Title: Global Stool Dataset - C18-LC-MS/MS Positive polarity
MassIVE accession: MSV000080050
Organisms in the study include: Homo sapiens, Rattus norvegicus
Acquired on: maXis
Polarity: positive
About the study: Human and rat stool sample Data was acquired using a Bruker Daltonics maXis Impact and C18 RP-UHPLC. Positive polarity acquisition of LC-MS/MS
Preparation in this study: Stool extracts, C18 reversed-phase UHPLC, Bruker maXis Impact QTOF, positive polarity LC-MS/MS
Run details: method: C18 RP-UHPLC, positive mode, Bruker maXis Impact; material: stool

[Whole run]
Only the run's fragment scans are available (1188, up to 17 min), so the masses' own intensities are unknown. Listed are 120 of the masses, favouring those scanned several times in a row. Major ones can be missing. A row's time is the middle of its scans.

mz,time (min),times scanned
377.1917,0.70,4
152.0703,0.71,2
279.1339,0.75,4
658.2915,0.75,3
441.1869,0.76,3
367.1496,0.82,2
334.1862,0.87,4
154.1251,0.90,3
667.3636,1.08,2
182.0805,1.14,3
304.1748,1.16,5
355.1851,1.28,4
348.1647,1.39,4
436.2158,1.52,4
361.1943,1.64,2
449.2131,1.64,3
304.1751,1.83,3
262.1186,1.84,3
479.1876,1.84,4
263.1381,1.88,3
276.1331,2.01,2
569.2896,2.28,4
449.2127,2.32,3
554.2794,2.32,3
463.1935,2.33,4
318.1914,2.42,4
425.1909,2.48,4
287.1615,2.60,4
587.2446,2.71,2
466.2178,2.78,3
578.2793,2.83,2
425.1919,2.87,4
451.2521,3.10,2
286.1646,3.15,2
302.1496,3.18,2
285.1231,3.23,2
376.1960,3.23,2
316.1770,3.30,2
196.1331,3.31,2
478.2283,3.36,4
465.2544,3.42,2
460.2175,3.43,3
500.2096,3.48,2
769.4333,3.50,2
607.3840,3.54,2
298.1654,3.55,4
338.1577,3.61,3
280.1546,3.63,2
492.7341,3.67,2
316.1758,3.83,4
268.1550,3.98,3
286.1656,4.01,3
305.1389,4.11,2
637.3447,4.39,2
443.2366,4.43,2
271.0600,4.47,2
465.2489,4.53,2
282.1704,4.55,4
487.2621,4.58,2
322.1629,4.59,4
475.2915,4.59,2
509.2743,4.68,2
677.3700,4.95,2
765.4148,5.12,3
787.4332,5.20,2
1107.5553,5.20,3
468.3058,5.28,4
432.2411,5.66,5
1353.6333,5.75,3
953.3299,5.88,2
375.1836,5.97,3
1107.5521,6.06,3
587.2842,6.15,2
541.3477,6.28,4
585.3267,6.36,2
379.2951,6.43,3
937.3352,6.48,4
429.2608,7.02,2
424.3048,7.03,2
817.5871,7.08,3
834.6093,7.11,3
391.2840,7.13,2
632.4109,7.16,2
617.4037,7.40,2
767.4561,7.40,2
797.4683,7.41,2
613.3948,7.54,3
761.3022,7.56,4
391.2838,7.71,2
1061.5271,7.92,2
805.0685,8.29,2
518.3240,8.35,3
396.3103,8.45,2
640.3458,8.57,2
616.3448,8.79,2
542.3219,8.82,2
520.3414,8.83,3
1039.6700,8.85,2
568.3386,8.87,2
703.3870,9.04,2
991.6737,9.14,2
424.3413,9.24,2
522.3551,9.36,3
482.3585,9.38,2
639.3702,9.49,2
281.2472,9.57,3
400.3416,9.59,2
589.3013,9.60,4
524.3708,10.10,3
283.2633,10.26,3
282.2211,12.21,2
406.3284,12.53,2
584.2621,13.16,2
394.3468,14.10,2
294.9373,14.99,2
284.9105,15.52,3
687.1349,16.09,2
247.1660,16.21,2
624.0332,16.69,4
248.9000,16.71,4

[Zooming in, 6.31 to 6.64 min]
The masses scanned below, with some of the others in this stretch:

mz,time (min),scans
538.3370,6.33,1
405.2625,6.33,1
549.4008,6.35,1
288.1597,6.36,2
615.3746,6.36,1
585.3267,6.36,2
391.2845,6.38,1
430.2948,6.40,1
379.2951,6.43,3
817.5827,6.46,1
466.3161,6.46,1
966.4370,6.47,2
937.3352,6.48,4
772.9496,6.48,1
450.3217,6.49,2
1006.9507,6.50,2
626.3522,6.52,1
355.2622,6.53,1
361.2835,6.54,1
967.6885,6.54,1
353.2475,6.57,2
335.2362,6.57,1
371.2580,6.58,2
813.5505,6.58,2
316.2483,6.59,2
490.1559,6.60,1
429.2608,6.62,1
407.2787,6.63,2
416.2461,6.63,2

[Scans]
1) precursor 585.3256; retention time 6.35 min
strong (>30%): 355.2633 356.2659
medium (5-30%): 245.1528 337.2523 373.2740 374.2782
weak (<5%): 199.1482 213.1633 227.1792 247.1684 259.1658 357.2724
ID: Composition C30H49O11+; not identified further.
Chance of each structure for C30H48O11 [M+H]+: hyocholate 6-O-(beta-glucuronate), CC(CCC(=O)O)C1CCC2C3C(O)C(OC4OC(C(=O)O)C(O)C(O)C4O)C4CC(O)CCC4(C)C3CCC12C, p=0.08; CC(CCC(=O)O)C1CCC2C3C(OC4OC(C(=O)O)C(O)C(O)C4O)C(O)C4CC(O)CCC4(C)C3CCC12C, p=0.06; none of these, p=0.86
Peaks: 245.1528 C16H21O2+; 355.2633 C24H35O2+; 373.2740 C24H37O3+

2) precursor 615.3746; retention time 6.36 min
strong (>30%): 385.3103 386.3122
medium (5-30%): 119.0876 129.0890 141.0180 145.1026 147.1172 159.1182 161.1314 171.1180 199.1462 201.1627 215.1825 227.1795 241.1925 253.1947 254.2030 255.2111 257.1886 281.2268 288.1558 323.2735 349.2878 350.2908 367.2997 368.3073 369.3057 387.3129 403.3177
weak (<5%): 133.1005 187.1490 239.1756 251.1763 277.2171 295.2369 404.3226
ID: C32H55O11+; most likely C32H54O11 as [M+H]+. No structure assigned.
Peaks: 133.1005 C10H13+; 141.0180 C6H5O4+; 147.1172 C11H15+; 161.1314 C12H17+; 201.1627 C15H21+; 227.1795 C17H23+; 253.1947 C19H25+; 255.2111 C19H27+; 257.1886 C18H25O+; 281.2268 C21H29+; 323.2735 C24H35+; 385.3103 C26H41O2+; 403.3177 C26H43O3+

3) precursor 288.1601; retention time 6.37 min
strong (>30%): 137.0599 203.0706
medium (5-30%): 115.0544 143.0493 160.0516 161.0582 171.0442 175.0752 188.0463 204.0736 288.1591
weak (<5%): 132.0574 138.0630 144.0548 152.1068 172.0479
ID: Composition C17H22NO3+; not identified further.
Peaks: 115.0544 C9H7+ (loss of C8H15NO3); 137.0599 C8H9O2+ (loss of C9H13NO); 143.0493 C10H7O+ (loss of C7H15NO2); 160.0516 C10H8O2+•; 171.0442 C11H7O2+ (loss of C6H15NO); 175.0752 C11H11O2+ (loss of C6H11NO); 188.0463 C11H8O3+•; 203.0706 C12H11O3+ (loss of C5H11N); 288.1591 C17H22NO3+ (precursor)

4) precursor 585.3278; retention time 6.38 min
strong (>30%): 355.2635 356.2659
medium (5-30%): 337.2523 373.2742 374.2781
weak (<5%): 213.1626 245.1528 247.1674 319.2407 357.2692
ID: Composition C30H49O11+; not identified further.
Chance of each structure for C30H48O11 [M+H]+: hyocholate 6-O-(beta-glucuronate), CC(CCC(=O)O)C1CCC2C3C(O)C(OC4OC(C(=O)O)C(O)C(O)C4O)C4CC(O)CCC4(C)C3CCC12C, p=0.08; CC(CCC(=O)O)C1CCC2C3C(OC4OC(C(=O)O)C(O)C(O)C4O)C(O)C4CC(O)CCC4(C)C3CCC12C, p=0.06; none of these, p=0.86
Peaks: 213.1626 C16H21+; 245.1528 C16H21O2+; 247.1674 C16H23O2+; 355.2635 C24H35O2+; 373.2742 C24H37O3+

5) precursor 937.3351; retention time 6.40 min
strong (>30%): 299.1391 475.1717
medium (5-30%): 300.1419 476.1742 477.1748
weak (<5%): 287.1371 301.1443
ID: [M+H]+ of C45H52N4O18; a weak lead is Bilirubin diglucuronide, C=CC1=C(C)C(=Cc2[nH]c(Cc3[nH]c(C=C4NC(=O)C(C)=C4C=C)c(C)c3CCC(=O)OC3OC(C(=O)O)C(O)C(O)C3O)c(CCC(=O)OC3OC(C(=O)O)C(O)C(O)C3O)c2C)NC1=O or something close to it.
Chance of each structure for C45H52N4O18 [M+H]+: Bilirubin diglucuronide, C=CC1=C(C)C(=Cc2[nH]c(Cc3[nH]c(C=C4NC(=O)C(C)=C4C=C)c(C)c3CCC(=O)OC3OC(C(=O)O)C(O)C(O)C3O)c(CCC(=O)OC3OC(C(=O)O)C(O)C(O)C3O)c2C)NC1=O, p=0.30; C=CC1=C(C)C(OC(=O)C2OC(O)C(O)C(O)C2O)=NC1=Cc1[nH]c(Cc2[nH]c(C=C3N=C(OC(=O)C4OC(O)C(O)C(O)C4O)C(C=C)=C3C)c(C)c2CCC(=O)O)c(CCC(=O)O)c1C, p=0.04; none of these, p=0.66
Peaks: 287.1371 C16H19N2O3+; 299.1391 C17H19N2O3+

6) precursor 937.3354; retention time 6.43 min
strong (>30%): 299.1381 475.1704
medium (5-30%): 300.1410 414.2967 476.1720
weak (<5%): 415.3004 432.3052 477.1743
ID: [M+H]+ of C45H52N4O18; a weak lead is Bilirubin diglucuronide, C=CC1=C(C)C(=Cc2[nH]c(Cc3[nH]c(C=C4NC(=O)C(C)=C4C=C)c(C)c3CCC(=O)OC3OC(C(=O)O)C(O)C(O)C3O)c(CCC(=O)OC3OC(C(=O)O)C(O)C(O)C3O)c2C)NC1=O or something close to it.
Chance of each structure for C45H52N4O18 [M+H]+: Bilirubin diglucuronide, C=CC1=C(C)C(=Cc2[nH]c(Cc3[nH]c(C=C4NC(=O)C(C)=C4C=C)c(C)c3CCC(=O)OC3OC(C(=O)O)C(O)C(O)C3O)c(CCC(=O)OC3OC(C(=O)O)C(O)C(O)C3O)c2C)NC1=O, p=0.30; C=CC1=C(C)C(OC(=O)C2OC(O)C(O)C(O)C2O)=NC1=Cc1[nH]c(Cc2[nH]c(C=C3N=C(OC(=O)C4OC(O)C(O)C(O)C4O)C(C=C)=C3C)c(C)c2CCC(=O)O)c(CCC(=O)O)c1C, p=0.04; none of these, p=0.66
Peaks: 299.1381 C17H19N2O3+

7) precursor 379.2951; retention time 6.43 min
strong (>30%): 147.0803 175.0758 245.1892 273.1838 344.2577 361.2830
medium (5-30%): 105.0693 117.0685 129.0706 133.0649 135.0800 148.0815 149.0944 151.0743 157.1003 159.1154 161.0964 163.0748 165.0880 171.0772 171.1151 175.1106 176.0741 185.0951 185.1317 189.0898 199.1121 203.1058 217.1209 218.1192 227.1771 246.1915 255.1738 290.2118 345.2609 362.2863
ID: Tentative composition C22H39N2O3+.
Peaks: 105.0693 C8H9+; 133.0649 C9H9O+; 135.0800 C9H11O+; 147.0803 C10H11O+; 151.0743 C9H11O2+; 157.1003 C12H13+; 159.1154 C12H15+; 161.0964 C11H13O+; 163.0748 C10H11O2+; 175.0758 C11H11O2+; 175.1106 C12H15O+; 185.0951 C13H13O+; 185.1317 C14H17+; 189.0898 C12H13O2+; 199.1121 C14H15O+; 203.1058 C13H15O2+; 245.1892 C17H25O+ (loss of C5H14N2O2); 290.2118 C18H28NO2+ (loss of C4H11NO); 344.2577 C22H34NO2+ (loss of H2O + NH3); 361.2830 C22H37N2O2+ (loss of H2O)

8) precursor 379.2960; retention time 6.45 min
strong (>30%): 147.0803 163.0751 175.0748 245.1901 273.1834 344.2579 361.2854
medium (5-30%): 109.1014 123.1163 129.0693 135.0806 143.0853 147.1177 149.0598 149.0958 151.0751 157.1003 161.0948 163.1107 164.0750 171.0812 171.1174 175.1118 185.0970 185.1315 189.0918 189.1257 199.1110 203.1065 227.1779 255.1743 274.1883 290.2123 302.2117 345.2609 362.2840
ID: Tentative composition C22H39N2O3+.
Peaks: 109.1014 C8H13+; 123.1163 C9H15+; 129.0693 C10H9+; 135.0806 C9H11O+; 143.0853 C11H11+; 147.0803 C10H11O+; 149.0598 C9H9O2+; 149.0958 C10H13O+; 151.0751 C9H11O2+; 157.1003 C12H13+; 161.0948 C11H13O+; 163.0751 C10H11O2+; 163.1107 C11H15O+; 175.0748 C11H11O2+; 175.1118 C12H15O+; 185.1315 C14H17+; 199.1110 C14H15O+; 203.1065 C13H15O2+; 245.1901 C17H25O+ (loss of C5H14N2O2); 290.2123 C18H28NO2+ (loss of C4H11NO); 302.2117 C19H28NO2+; 344.2579 C22H34NO2+ (loss of H2O + NH3); 361.2854 C22H37N2O2+ (loss of H2O)

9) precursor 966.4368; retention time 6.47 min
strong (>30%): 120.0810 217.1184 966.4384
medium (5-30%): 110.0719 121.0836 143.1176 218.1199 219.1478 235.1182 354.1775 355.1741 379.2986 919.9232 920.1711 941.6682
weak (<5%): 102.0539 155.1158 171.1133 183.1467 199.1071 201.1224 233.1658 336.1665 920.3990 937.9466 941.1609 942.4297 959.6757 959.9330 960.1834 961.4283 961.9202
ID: Low-mass fragments fit 143.1176 C7H15N2O+, 120.0810 C8H10N+.

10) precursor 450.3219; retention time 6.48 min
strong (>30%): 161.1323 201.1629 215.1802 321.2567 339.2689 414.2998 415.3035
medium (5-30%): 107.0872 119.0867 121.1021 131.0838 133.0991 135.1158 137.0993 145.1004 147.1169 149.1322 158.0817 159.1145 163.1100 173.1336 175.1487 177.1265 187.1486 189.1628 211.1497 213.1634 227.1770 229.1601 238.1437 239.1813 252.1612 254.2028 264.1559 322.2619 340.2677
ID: Level 3: C26H43NO5 | [M+H]+ | Glycoursodeoxycholic acid or isomer | CC(CCC(=O)NCC(=O)O)C1CCC2C3C(O)CC4CC(O)CCC4(C)C3CCC12C Could also be glycodeoxycholic acid (CC(CCC(=O)NCC(=O)O)C1CCC2C3CCC4CC(O)CCC4(C)C3CC(O)C12C).
Peaks: 135.1158 C10H15+; 145.1004 C11H13+; 147.1169 C11H15+; 149.1322 C11H17+; 158.0817 C7H12NO3+; 161.1323 C12H17+; 177.1265 C12H17O+; 187.1486 C14H19+; 189.1628 C14H21+; 201.1629 C15H21+; 213.1634 C16H21+; 238.1437 C13H20NO3+; 321.2567 C24H33+; 339.2689 C24H35O+; 414.2998 C26H40NO3+ (loss of 2 H2O)

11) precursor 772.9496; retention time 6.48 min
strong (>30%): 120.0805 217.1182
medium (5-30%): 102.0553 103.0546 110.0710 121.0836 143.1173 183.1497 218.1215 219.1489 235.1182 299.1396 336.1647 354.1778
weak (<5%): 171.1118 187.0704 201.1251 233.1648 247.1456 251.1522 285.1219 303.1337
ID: Low-mass fragments fit 120.0805 C8H10N+, 110.0710 C5H8N3+, 103.0546 C8H7+, 102.0553 C4H8NO2+.

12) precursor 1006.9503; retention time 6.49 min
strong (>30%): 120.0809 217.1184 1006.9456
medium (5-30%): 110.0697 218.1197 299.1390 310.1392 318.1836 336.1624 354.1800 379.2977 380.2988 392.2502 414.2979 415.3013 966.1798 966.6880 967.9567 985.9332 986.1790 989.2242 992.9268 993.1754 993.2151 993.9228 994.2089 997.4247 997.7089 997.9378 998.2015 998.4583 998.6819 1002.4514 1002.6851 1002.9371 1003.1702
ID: Low-mass fragments fit 120.0809 C8H10N+.

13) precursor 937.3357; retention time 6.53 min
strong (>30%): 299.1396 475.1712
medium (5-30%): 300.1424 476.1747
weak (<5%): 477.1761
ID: [M+H]+ of C45H52N4O18; a weak lead is Bilirubin diglucuronide, C=CC1=C(C)C(=Cc2[nH]c(Cc3[nH]c(C=C4NC(=O)C(C)=C4C=C)c(C)c3CCC(=O)OC3OC(C(=O)O)C(O)C(O)C3O)c(CCC(=O)OC3OC(C(=O)O)C(O)C(O)C3O)c2C)NC1=O or something close to it.
Chance of each structure for C45H52N4O18 [M+H]+: Bilirubin diglucuronide, C=CC1=C(C)C(=Cc2[nH]c(Cc3[nH]c(C=C4NC(=O)C(C)=C4C=C)c(C)c3CCC(=O)OC3OC(C(=O)O)C(O)C(O)C3O)c(CCC(=O)OC3OC(C(=O)O)C(O)C(O)C3O)c2C)NC1=O, p=0.30; C=CC1=C(C)C(OC(=O)C2OC(O)C(O)C(O)C2O)=NC1=Cc1[nH]c(Cc2[nH]c(C=C3N=C(OC(=O)C4OC(O)C(O)C(O)C4O)C(C=C)=C3C)c(C)c2CCC(=O)O)c(CCC(=O)O)c1C, p=0.04; none of these, p=0.66
Peaks: 299.1396 C17H19N2O3+

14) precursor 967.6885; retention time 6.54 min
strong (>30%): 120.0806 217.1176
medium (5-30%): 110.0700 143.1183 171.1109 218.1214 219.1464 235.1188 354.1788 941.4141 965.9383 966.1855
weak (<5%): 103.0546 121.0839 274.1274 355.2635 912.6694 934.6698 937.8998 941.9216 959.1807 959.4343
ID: Low-mass fragments fit 143.1183 C7H15N2O+, 120.0806 C8H10N+.

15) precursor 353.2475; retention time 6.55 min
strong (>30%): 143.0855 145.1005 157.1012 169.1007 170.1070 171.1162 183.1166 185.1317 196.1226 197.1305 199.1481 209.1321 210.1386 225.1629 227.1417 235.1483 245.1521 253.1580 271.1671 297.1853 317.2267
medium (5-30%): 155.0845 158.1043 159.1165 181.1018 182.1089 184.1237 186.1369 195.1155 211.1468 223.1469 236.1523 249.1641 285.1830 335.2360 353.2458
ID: Composition C24H33O2+; not identified further.
Peaks: 143.0855 C11H11+; 145.1005 C11H13+; 155.0845 C12H11+ (loss of C12H22O2); 157.1012 C12H13+ (loss of C12H20O2); 159.1165 C12H15+ (loss of C12H18O2); 169.1007 C13H13+ (loss of C11H20O2); 171.1162 C13H15+ (loss of C11H18O2); 182.1089 C14H14+•; 183.1166 C14H15+ (loss of C10H18O2); 184.1237 C14H16+•; 185.1317 C14H17+ (loss of C10H16O2); 195.1155 C15H15+ (loss of C9H18O2); 199.1481 C15H19+ (loss of C9H14O2); 209.1321 C16H17+ (loss of C8H16O2); 210.1386 C16H18+•; 211.1468 C16H19+ (loss of C8H14O2); 223.1469 C17H19+ (loss of C7H14O2); 225.1629 C17H21+ (loss of C7H12O2); 227.1417 C16H19O+ (loss of C8H14O); 235.1483 C18H19+ (loss of C6H14O2); 245.1521 C16H21O2+ (loss of C8H12); 249.1641 C19H21+ (loss of C5H12O2); 253.1580 C18H21O+ (loss of C6H12O); 271.1671 C18H23O2+ (loss of C6H10); 285.1830 C19H25O2+ (loss of C5H8); 297.1853 C20H25O2+ (loss of C4H8); 317.2267 C24H29+ (loss of 2 H2O); 335.2360 C24H31O+ (loss of H2O); 353.2458 C24H33O2+ (precursor)

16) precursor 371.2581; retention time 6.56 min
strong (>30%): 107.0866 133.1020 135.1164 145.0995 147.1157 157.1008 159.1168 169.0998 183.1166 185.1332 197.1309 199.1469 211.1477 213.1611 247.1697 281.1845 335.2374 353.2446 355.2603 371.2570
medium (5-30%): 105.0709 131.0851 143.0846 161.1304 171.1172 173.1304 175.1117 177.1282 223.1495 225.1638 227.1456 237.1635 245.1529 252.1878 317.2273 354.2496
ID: Composition C24H35O3+; not identified further.
Peaks: 131.0851 C10H11+; 135.1164 C10H15+; 143.0846 C11H11+; 147.1157 C11H15+; 157.1008 C12H13+; 159.1168 C12H15+; 169.0998 C13H13+; 171.1172 C13H15+; 175.1117 C12H15O+ (loss of C12H20O2); 183.1166 C14H15+ (loss of C10H20O3); 197.1309 C15H17+ (loss of C9H18O3); 199.1469 C15H19+ (loss of C9H16O3); 211.1477 C16H19+ (loss of C8H16O3); 225.1638 C17H21+ (loss of C7H14O3); 237.1635 C18H21+ (loss of C6H14O3); 245.1529 C16H21O2+ (loss of C8H14O); 247.1697 C16H23O2+ (loss of C8H12O); 252.1878 C19H24+•; 317.2273 C24H29+ (loss of 3 H2O); 335.2374 C24H31O+ (loss of 2 H2O); 371.2570 C24H35O3+ (precursor)

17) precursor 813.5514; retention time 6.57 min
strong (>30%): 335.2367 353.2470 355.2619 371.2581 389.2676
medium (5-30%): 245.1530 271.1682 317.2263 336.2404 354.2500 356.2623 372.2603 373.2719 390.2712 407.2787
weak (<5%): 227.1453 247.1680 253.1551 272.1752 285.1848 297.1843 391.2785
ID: Composition C48H77O10+; not identified further.
Peaks: 245.1530 C16H21O2+; 271.1682 C18H23O2+; 317.2263 C24H29+; 335.2367 C24H31O+; 353.2470 C24H33O2+; 355.2619 C24H35O2+; 371.2581 C24H35O3+; 373.2719 C24H37O3+; 389.2676 C24H37O4+; 407.2787 C24H39O5+

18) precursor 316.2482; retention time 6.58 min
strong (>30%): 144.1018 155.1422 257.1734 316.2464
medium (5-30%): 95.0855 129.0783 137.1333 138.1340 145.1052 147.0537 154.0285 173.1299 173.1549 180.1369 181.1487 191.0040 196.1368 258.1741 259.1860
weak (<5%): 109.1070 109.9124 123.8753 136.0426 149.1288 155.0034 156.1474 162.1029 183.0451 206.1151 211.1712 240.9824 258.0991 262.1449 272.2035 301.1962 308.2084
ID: Composition C17H34NO4+; not identified further. Class: Fatty Acyls.
Peaks: 95.0855 C7H11+; 144.1018 C7H14NO2+ (loss of C10H20O2); 155.1422 C10H19O+ (loss of C7H15NO3); 257.1734 C14H25O4+ (loss of C3H9N); 316.2464 C17H34NO4+ (precursor)

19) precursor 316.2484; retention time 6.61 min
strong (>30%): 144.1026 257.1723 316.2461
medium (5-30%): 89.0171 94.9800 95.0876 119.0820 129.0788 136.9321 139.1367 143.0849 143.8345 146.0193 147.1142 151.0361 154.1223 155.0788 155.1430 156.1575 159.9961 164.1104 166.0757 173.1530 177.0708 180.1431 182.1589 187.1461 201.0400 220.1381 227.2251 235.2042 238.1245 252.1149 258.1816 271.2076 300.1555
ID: Composition C17H34NO4+; not identified further.

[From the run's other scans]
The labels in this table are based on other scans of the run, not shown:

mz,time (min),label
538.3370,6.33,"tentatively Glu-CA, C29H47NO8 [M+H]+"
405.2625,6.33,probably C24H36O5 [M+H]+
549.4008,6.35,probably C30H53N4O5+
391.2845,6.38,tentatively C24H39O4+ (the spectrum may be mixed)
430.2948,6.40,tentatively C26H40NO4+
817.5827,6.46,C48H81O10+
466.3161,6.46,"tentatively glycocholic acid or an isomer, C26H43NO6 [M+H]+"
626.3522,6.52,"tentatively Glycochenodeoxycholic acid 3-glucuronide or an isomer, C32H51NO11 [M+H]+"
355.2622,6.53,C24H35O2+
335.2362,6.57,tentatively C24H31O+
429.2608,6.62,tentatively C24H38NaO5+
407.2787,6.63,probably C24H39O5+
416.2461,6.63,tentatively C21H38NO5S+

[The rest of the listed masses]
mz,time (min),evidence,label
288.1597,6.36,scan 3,C17H22NO3+
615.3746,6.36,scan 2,probably C32H54O11 [M+H]+
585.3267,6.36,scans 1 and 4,C30H49O11+
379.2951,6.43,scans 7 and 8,tentatively C22H39N2O3+
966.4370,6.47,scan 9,unknown
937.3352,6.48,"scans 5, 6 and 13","tentatively Bilirubin diglucuronide or an isomer, C45H52N4O18 [M+H]+"
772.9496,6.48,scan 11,unknown
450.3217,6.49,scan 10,"tentatively Glycoursodeoxycholic acid or an isomer, C26H43NO5 [M+H]+"
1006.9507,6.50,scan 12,unknown
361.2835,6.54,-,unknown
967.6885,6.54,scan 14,unknown
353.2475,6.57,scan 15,C24H33O2+
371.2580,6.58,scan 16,C24H35O3+
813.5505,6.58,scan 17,C48H77O10+
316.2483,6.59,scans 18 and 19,C17H34NO4+
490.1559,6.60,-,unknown